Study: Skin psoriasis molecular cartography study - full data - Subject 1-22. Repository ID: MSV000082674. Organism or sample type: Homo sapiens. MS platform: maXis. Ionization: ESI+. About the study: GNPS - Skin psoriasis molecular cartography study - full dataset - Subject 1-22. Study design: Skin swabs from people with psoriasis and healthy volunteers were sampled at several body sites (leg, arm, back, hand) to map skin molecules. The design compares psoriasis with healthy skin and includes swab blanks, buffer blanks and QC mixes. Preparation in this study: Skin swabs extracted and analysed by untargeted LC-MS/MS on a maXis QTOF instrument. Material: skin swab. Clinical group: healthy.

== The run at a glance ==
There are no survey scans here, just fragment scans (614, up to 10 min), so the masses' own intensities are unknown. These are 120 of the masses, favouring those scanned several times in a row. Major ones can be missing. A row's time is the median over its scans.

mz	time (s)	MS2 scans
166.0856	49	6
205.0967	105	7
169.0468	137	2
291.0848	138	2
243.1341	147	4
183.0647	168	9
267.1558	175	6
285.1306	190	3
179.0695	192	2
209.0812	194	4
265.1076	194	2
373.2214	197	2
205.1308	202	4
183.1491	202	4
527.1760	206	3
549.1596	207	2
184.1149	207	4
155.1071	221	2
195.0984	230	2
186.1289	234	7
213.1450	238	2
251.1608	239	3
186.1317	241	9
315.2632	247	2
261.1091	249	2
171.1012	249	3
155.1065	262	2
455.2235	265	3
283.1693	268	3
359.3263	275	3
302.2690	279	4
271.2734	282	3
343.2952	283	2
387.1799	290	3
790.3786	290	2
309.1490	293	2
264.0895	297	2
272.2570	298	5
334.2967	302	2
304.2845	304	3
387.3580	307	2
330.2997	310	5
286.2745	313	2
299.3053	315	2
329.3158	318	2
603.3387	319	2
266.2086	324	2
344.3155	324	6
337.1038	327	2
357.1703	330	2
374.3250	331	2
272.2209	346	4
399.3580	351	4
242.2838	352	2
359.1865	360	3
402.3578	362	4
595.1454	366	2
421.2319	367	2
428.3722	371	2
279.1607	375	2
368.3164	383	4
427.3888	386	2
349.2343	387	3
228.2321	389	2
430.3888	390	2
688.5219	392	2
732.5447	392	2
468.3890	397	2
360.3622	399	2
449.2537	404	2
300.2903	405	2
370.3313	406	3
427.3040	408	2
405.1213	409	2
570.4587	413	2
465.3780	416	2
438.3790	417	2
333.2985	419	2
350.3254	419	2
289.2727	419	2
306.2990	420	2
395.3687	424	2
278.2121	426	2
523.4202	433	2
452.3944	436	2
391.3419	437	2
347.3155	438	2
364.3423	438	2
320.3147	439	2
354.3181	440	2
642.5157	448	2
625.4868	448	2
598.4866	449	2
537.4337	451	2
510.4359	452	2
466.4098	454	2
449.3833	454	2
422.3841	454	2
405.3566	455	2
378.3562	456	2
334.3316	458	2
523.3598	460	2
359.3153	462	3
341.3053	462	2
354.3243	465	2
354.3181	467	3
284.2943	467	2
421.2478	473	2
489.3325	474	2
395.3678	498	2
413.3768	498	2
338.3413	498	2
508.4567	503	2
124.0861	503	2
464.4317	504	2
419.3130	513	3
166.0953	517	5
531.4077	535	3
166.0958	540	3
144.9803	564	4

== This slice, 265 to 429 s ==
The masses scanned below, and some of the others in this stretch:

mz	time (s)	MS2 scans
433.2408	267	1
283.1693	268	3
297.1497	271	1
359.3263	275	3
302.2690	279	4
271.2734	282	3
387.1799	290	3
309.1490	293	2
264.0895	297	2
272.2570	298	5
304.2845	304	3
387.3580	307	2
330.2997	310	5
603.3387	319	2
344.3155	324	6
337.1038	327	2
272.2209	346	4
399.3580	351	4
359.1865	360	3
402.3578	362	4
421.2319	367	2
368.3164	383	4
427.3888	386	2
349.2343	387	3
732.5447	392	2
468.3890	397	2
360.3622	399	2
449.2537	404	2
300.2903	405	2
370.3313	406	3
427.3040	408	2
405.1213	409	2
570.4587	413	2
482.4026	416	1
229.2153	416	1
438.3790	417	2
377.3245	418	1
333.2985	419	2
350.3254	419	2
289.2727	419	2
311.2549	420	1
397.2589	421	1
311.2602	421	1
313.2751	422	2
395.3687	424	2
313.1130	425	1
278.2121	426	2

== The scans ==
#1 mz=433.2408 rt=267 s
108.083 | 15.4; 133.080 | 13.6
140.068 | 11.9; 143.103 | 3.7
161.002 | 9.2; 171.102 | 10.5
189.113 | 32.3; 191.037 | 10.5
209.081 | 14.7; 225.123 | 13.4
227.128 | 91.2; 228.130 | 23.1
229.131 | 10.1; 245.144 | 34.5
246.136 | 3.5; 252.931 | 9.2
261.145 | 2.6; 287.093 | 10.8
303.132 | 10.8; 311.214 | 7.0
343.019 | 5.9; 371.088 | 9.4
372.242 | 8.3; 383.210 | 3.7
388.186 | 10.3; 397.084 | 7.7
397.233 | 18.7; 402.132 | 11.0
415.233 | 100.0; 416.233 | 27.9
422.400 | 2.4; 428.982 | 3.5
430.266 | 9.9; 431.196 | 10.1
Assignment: Best ion formula, uncertain: C21H37O9+.
Annotated peaks: 171.102: C9H15O3+ | 189.113: C9H17O4+ | 209.081: C11H13O4+ | 227.128: C12H19O4+ | 415.233: C21H35O8+ (loss of H2O)

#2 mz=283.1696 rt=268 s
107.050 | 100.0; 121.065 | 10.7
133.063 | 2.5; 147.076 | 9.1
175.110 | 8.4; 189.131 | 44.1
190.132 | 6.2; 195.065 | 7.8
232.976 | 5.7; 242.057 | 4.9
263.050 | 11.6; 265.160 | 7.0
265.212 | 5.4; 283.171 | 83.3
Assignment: The ion is C19H23O2+. This scan alone may not settle the call.
Annotated peaks: 107.050: C7H7O+ | 121.065: C8H9O+ | 175.110: C12H15O+ | 265.160: C19H21O+ (loss of H2O) | 283.171: C19H23O2+ (precursor)

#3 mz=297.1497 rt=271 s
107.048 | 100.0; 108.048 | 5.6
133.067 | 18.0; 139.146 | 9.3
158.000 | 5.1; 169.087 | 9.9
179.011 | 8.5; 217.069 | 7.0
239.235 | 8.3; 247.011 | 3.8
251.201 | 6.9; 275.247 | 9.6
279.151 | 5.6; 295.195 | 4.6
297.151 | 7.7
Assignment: Ion C19H21O3+, likely [M+H]+ of C19H20O3; structure open. This scan alone may not settle the call.
Ranked candidates for C19H20O3 [M+H]+: Platyphyllenone, O=C(C=CCCc1ccc(O)cc1)CCc1ccc(O)cc1: 0.33 | none of these: 0.67
Annotated peaks: 107.048: C7H7O+ | 169.087: C9H13O3+ | 297.151: C19H21O3+ (precursor)

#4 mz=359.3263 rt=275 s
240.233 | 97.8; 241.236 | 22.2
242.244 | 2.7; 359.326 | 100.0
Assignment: Best ion formula, uncertain: C20H43N2O3+. This scan alone may not settle the call.
Annotated peaks: 240.233: C15H30NO+ | 359.326: C20H43N2O3+ (precursor)

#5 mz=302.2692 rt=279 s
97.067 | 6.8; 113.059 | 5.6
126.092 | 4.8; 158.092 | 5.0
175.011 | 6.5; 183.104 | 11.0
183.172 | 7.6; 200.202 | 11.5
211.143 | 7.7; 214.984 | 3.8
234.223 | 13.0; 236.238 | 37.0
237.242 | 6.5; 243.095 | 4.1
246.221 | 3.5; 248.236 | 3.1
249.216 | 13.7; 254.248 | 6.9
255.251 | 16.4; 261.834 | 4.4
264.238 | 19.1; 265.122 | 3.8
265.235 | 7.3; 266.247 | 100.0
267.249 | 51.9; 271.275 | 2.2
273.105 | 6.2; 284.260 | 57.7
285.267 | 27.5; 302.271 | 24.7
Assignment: Best ion formula, uncertain: C17H36NO3+. This scan alone may not settle the call.
Ranked candidates for C17H35NO3 [M+H]+: 2-dodecyl-5-(hydroxymethyl)pyrrolidine-3,4-diol, CCCCCCCCCCCCC1NC(CO)C(O)C1O: 0.12 | 2-(hydroxymethyl)-6-undecylpiperidine-3,4-diol, CCCCCCCCCCCC1CC(O)C(O)C(CO)N1: 0.08 | 2-(1-hydroxytridecyl)pyrrolidine-3,4-diol, CCCCCCCCCCCCC(O)C1NCC(O)C1O: 0.06 | 2-dodecylpiperidine-3,4,5-triol, CCCCCCCCCCCCC1NCC(O)C(O)C1O: 0.04 | none of these: 0.70
Annotated peaks: 113.059: C6H9O2+ | 126.092: C7H12NO+ | 200.202: C12H26NO+ | 234.223: C16H28N+ | 236.238: C16H30N+ | 254.248: C16H32NO+ (loss of CH4O2) | 266.247: C17H32NO+ (loss of 2 H2O) | 284.260: C17H34NO2+ (loss of H2O) | 302.271: C17H36NO3+ (precursor)

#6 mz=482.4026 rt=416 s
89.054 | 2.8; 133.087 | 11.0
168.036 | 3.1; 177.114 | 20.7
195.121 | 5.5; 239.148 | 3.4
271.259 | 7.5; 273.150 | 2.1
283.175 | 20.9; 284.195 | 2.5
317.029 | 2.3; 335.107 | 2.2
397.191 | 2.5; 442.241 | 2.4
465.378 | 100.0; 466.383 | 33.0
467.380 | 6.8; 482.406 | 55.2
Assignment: Best ion formula, uncertain: C25H56NO7+. Another ion of the same compound would help confirm this.
Annotated peaks: 283.175: C12H27O7+ | 465.378: C25H53O7+ (loss of NH3) | 482.406: C25H56NO7+ (precursor)

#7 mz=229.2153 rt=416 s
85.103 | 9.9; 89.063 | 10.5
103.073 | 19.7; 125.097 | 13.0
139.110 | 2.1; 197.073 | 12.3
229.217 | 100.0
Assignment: Ion C14H29O2+, likely [M+H]+ of C14H28O2; structure open.

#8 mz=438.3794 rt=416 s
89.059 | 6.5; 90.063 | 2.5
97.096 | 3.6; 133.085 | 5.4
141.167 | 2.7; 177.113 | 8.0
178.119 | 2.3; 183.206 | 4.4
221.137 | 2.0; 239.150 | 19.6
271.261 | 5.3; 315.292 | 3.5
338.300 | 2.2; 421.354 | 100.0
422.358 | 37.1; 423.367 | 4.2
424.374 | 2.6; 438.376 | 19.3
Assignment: Ion C23H52NO6+, likely [M+NH4]+ of C23H48O6; structure open. This scan alone may not settle the call.
Ranked candidates for C23H48O6 [M+NH4]+: 2-[2-[2-[2-(2-tridecoxyethoxy)ethoxy]ethoxy]ethoxy]ethanol, CCCCCCCCCCCCCOCCOCCOCCOCCOCCO: 0.10 | CC(C)CCCCCCCCCCOCCOCCOCCOCCOCCO: 0.03 | none of these: 0.87
Annotated peaks: 239.150: C10H23O6+ | 421.354: C23H49O6+ (loss of NH3) | 438.376: C23H52NO6+ (precursor)

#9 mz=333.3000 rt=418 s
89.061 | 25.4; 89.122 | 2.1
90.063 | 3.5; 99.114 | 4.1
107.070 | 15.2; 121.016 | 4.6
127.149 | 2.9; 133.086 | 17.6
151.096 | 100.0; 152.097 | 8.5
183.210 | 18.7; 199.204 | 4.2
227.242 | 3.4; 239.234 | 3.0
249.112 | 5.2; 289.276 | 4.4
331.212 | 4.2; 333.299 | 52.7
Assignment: [M+H]+ of C19H40O4; a weak lead is 2-[2-(2-tridecoxyethoxy)ethoxy]ethanol, CCCCCCCCCCCCCOCCOCCOCCO or something close to it. Class: Organooxygen compounds.
Ranked candidates for C19H40O4 [M+H]+: 2-[2-(2-tridecoxyethoxy)ethoxy]ethanol, CCCCCCCCCCCCCOCCOCCOCCO: 0.41 | none of these: 0.59
Annotated peaks: 107.070: C4H11O3+ | 151.096: C6H15O4+ | 183.210: C13H27+ | 199.204: C13H27O+ | 333.299: C19H41O4+ (precursor)

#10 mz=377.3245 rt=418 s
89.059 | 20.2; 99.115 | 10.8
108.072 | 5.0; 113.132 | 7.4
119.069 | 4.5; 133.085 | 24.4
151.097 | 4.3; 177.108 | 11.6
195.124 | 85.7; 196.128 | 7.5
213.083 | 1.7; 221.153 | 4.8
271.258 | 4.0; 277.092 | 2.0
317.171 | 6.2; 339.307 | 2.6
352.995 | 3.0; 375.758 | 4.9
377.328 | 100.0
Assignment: Ion C21H45O5+, likely [M+H]+ of C21H44O5; structure open. This scan alone may not settle the call.
Ranked candidates for C21H44O5 [M+H]+: 2-[2-[2-(2-tridecoxyethoxy)ethoxy]ethoxy]ethanol, CCCCCCCCCCCCCOCCOCCOCCOCCO: 0.29 | none of these: 0.71
Annotated peaks: 113.132: C8H17+ | 119.069: C5H11O3+ | 151.097: C6H15O4+ | 195.124: C8H19O5+ | 377.328: C21H45O5+ (precursor)

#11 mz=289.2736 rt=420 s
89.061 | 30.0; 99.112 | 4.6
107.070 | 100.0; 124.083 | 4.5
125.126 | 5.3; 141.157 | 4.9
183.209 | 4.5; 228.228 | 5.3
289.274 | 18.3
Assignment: The ion is C17H37O3+. This scan alone may not settle the call.
Ranked candidates for C17H36O3 [M+H]+: 2-(2-tridecan-5-yloxyethoxy)ethanol, CCCCCCCCC(CCCC)OCCOCCO: 0.08 | 2-(2-tridecan-3-yloxyethoxy)ethanol, CCCCCCCCCCC(CC)OCCOCCO: 0.04 | 2-(2-tridecan-6-yloxyethoxy)ethanol, CCCCCCCC(CCCCC)OCCOCCO: 0.04 | 2-(2-tridecoxyethoxy)ethanol, CCCCCCCCCCCCCOCCOCCO: 0.04 | none of these: 0.80
Annotated peaks: 107.070: C4H11O3+ | 183.209: C13H27+ | 289.274: C17H37O3+ (precursor)

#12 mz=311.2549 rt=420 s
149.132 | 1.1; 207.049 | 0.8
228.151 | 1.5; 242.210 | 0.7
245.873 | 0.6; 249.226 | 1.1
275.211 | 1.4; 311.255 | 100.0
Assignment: The ion is C17H36NaO3+. Another ion of the same compound would help confirm this.

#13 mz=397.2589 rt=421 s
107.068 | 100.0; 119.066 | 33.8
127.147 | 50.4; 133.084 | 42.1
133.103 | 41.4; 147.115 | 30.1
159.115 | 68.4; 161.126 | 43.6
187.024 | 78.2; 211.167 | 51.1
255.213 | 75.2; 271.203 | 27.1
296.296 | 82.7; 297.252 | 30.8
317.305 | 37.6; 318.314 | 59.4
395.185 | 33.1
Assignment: Best ion formula, uncertain: C19H41O6S+. This scan alone may not settle the call.

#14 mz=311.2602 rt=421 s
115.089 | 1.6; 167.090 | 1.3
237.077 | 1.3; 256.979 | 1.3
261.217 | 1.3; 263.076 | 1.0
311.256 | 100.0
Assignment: Best ion formula, uncertain: C19H35O3+. This scan alone may not settle the call.

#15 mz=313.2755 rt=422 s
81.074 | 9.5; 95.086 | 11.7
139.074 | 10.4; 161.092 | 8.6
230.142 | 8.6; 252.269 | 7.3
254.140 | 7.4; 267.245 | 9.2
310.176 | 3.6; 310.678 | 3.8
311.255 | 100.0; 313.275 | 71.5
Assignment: Best ion formula, uncertain: C19H37O3+. This scan alone may not settle the call.

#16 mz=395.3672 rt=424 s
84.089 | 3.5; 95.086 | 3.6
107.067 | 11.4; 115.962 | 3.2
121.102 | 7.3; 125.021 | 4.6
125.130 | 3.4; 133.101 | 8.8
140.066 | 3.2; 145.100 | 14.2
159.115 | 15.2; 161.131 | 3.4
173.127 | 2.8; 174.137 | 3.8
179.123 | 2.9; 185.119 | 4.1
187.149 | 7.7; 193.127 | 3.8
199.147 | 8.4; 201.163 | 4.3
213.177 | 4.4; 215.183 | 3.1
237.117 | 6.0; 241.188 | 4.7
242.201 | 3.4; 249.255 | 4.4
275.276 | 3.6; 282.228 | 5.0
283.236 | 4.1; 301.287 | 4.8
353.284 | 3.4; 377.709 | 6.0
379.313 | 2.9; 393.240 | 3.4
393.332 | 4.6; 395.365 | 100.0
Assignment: Best ion formula, uncertain: C29H47+. This scan alone may not settle the call.

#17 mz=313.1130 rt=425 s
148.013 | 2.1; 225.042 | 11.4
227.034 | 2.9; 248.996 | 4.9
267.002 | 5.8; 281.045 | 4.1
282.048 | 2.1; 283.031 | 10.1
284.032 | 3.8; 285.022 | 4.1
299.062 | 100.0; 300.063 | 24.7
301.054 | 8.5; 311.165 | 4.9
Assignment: Reads as siloxane background ion.

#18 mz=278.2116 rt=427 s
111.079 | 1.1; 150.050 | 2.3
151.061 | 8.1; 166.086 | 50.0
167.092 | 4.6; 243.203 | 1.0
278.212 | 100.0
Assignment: Likely 2-Ethylhexyl 4-(dimethylamino)benzoate, CCCCC(CC)COC(=O)c1ccc(N(C)C)cc1 or a close isomer (C17H27NO2, [M+H]+). Class: Benzene and substituted derivatives. This scan alone may not settle the call.
Ranked candidates for C17H27NO2 [M+H]+: 2-Ethylhexyl 4-(dimethylamino)benzoate, CCCCC(CC)COC(=O)c1ccc(N(C)C)cc1: 0.43 | Terbucarb, CNC(=O)Oc1c(C(C)(C)C)cc(C)cc1C(C)(C)C: 0.25 | octyl 4-(dimethylamino)benzoate, CCCCCCCCOC(=O)c1ccc(N(C)C)cc1: 0.03 | none of these: 0.29
Annotated peaks: 151.061: C8H9NO2+• | 166.086: C9H12NO2+ | 278.212: C17H28NO2+ (precursor)

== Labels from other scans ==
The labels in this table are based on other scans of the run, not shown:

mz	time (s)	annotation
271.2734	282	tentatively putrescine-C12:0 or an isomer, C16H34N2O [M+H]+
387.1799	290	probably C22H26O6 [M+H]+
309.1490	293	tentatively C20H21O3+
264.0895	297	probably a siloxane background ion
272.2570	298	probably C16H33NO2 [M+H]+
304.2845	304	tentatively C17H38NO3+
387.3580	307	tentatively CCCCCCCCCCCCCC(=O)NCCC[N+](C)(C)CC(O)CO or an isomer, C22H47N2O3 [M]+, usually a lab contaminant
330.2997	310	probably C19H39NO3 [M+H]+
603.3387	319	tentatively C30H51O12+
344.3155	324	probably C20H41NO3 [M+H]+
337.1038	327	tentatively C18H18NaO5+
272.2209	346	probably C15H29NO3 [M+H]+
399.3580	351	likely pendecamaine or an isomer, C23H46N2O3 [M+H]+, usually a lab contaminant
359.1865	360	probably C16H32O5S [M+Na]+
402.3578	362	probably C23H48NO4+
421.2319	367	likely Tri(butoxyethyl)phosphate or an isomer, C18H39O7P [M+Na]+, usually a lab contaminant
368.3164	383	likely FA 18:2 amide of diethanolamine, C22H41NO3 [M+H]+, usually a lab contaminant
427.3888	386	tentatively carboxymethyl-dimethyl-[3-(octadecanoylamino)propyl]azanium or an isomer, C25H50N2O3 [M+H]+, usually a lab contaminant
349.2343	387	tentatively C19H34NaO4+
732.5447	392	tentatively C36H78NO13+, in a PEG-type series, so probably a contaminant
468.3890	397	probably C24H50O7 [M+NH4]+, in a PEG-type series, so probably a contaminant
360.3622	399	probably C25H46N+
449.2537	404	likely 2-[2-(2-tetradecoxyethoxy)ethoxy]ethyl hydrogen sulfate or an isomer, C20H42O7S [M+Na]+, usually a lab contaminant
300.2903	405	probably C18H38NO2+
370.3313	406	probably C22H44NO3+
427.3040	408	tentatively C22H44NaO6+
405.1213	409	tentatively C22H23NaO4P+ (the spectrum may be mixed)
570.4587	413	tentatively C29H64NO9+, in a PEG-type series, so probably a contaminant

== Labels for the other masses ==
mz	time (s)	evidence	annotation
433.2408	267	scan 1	tentatively C21H37O9+
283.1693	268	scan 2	probably C19H23O2+
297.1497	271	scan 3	probably C19H20O3 [M+H]+
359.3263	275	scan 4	tentatively C20H43N2O3+
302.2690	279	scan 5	tentatively C17H36NO3+
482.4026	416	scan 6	tentatively C25H56NO7+, in a PEG-type series, so probably a contaminant
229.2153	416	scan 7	probably C14H28O2 [M+H]+
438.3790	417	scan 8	probably C23H48O6 [M+NH4]+, in a PEG-type series, so probably a contaminant
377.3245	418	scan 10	probably C21H44O5 [M+H]+
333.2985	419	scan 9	tentatively 2-[2-(2-tridecoxyethoxy)ethoxy]ethanol or an isomer, C19H40O4 [M+H]+, usually a lab contaminant
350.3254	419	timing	probably [M+NH4]+ of the molecule that gives 333.2985 (tentatively 2-[2-(2-tridecoxyethoxy)ethoxy]ethanol or an isomer), usually a lab contaminant
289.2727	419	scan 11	probably C17H37O3+
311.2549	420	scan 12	probably C17H36NaO3+
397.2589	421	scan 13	tentatively C19H41O6S+
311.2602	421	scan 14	tentatively C19H35O3+
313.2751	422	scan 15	tentatively C19H37O3+
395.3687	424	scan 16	tentatively C29H47+
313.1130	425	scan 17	probably a siloxane background ion
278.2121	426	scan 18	likely 2-Ethylhexyl 4-(dimethylamino)benzoate or an isomer, C17H27NO2 [M+H]+

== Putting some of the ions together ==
- At 419 s, 2 masses probably come from one molecule, tentatively 2-[2-(2-tridecoxyethoxy)ethoxy]ethanol or an isomer (C19H40O4), usually a lab contaminant: 333.2985 [M+H]+ and 350.3254 [M+NH4]+.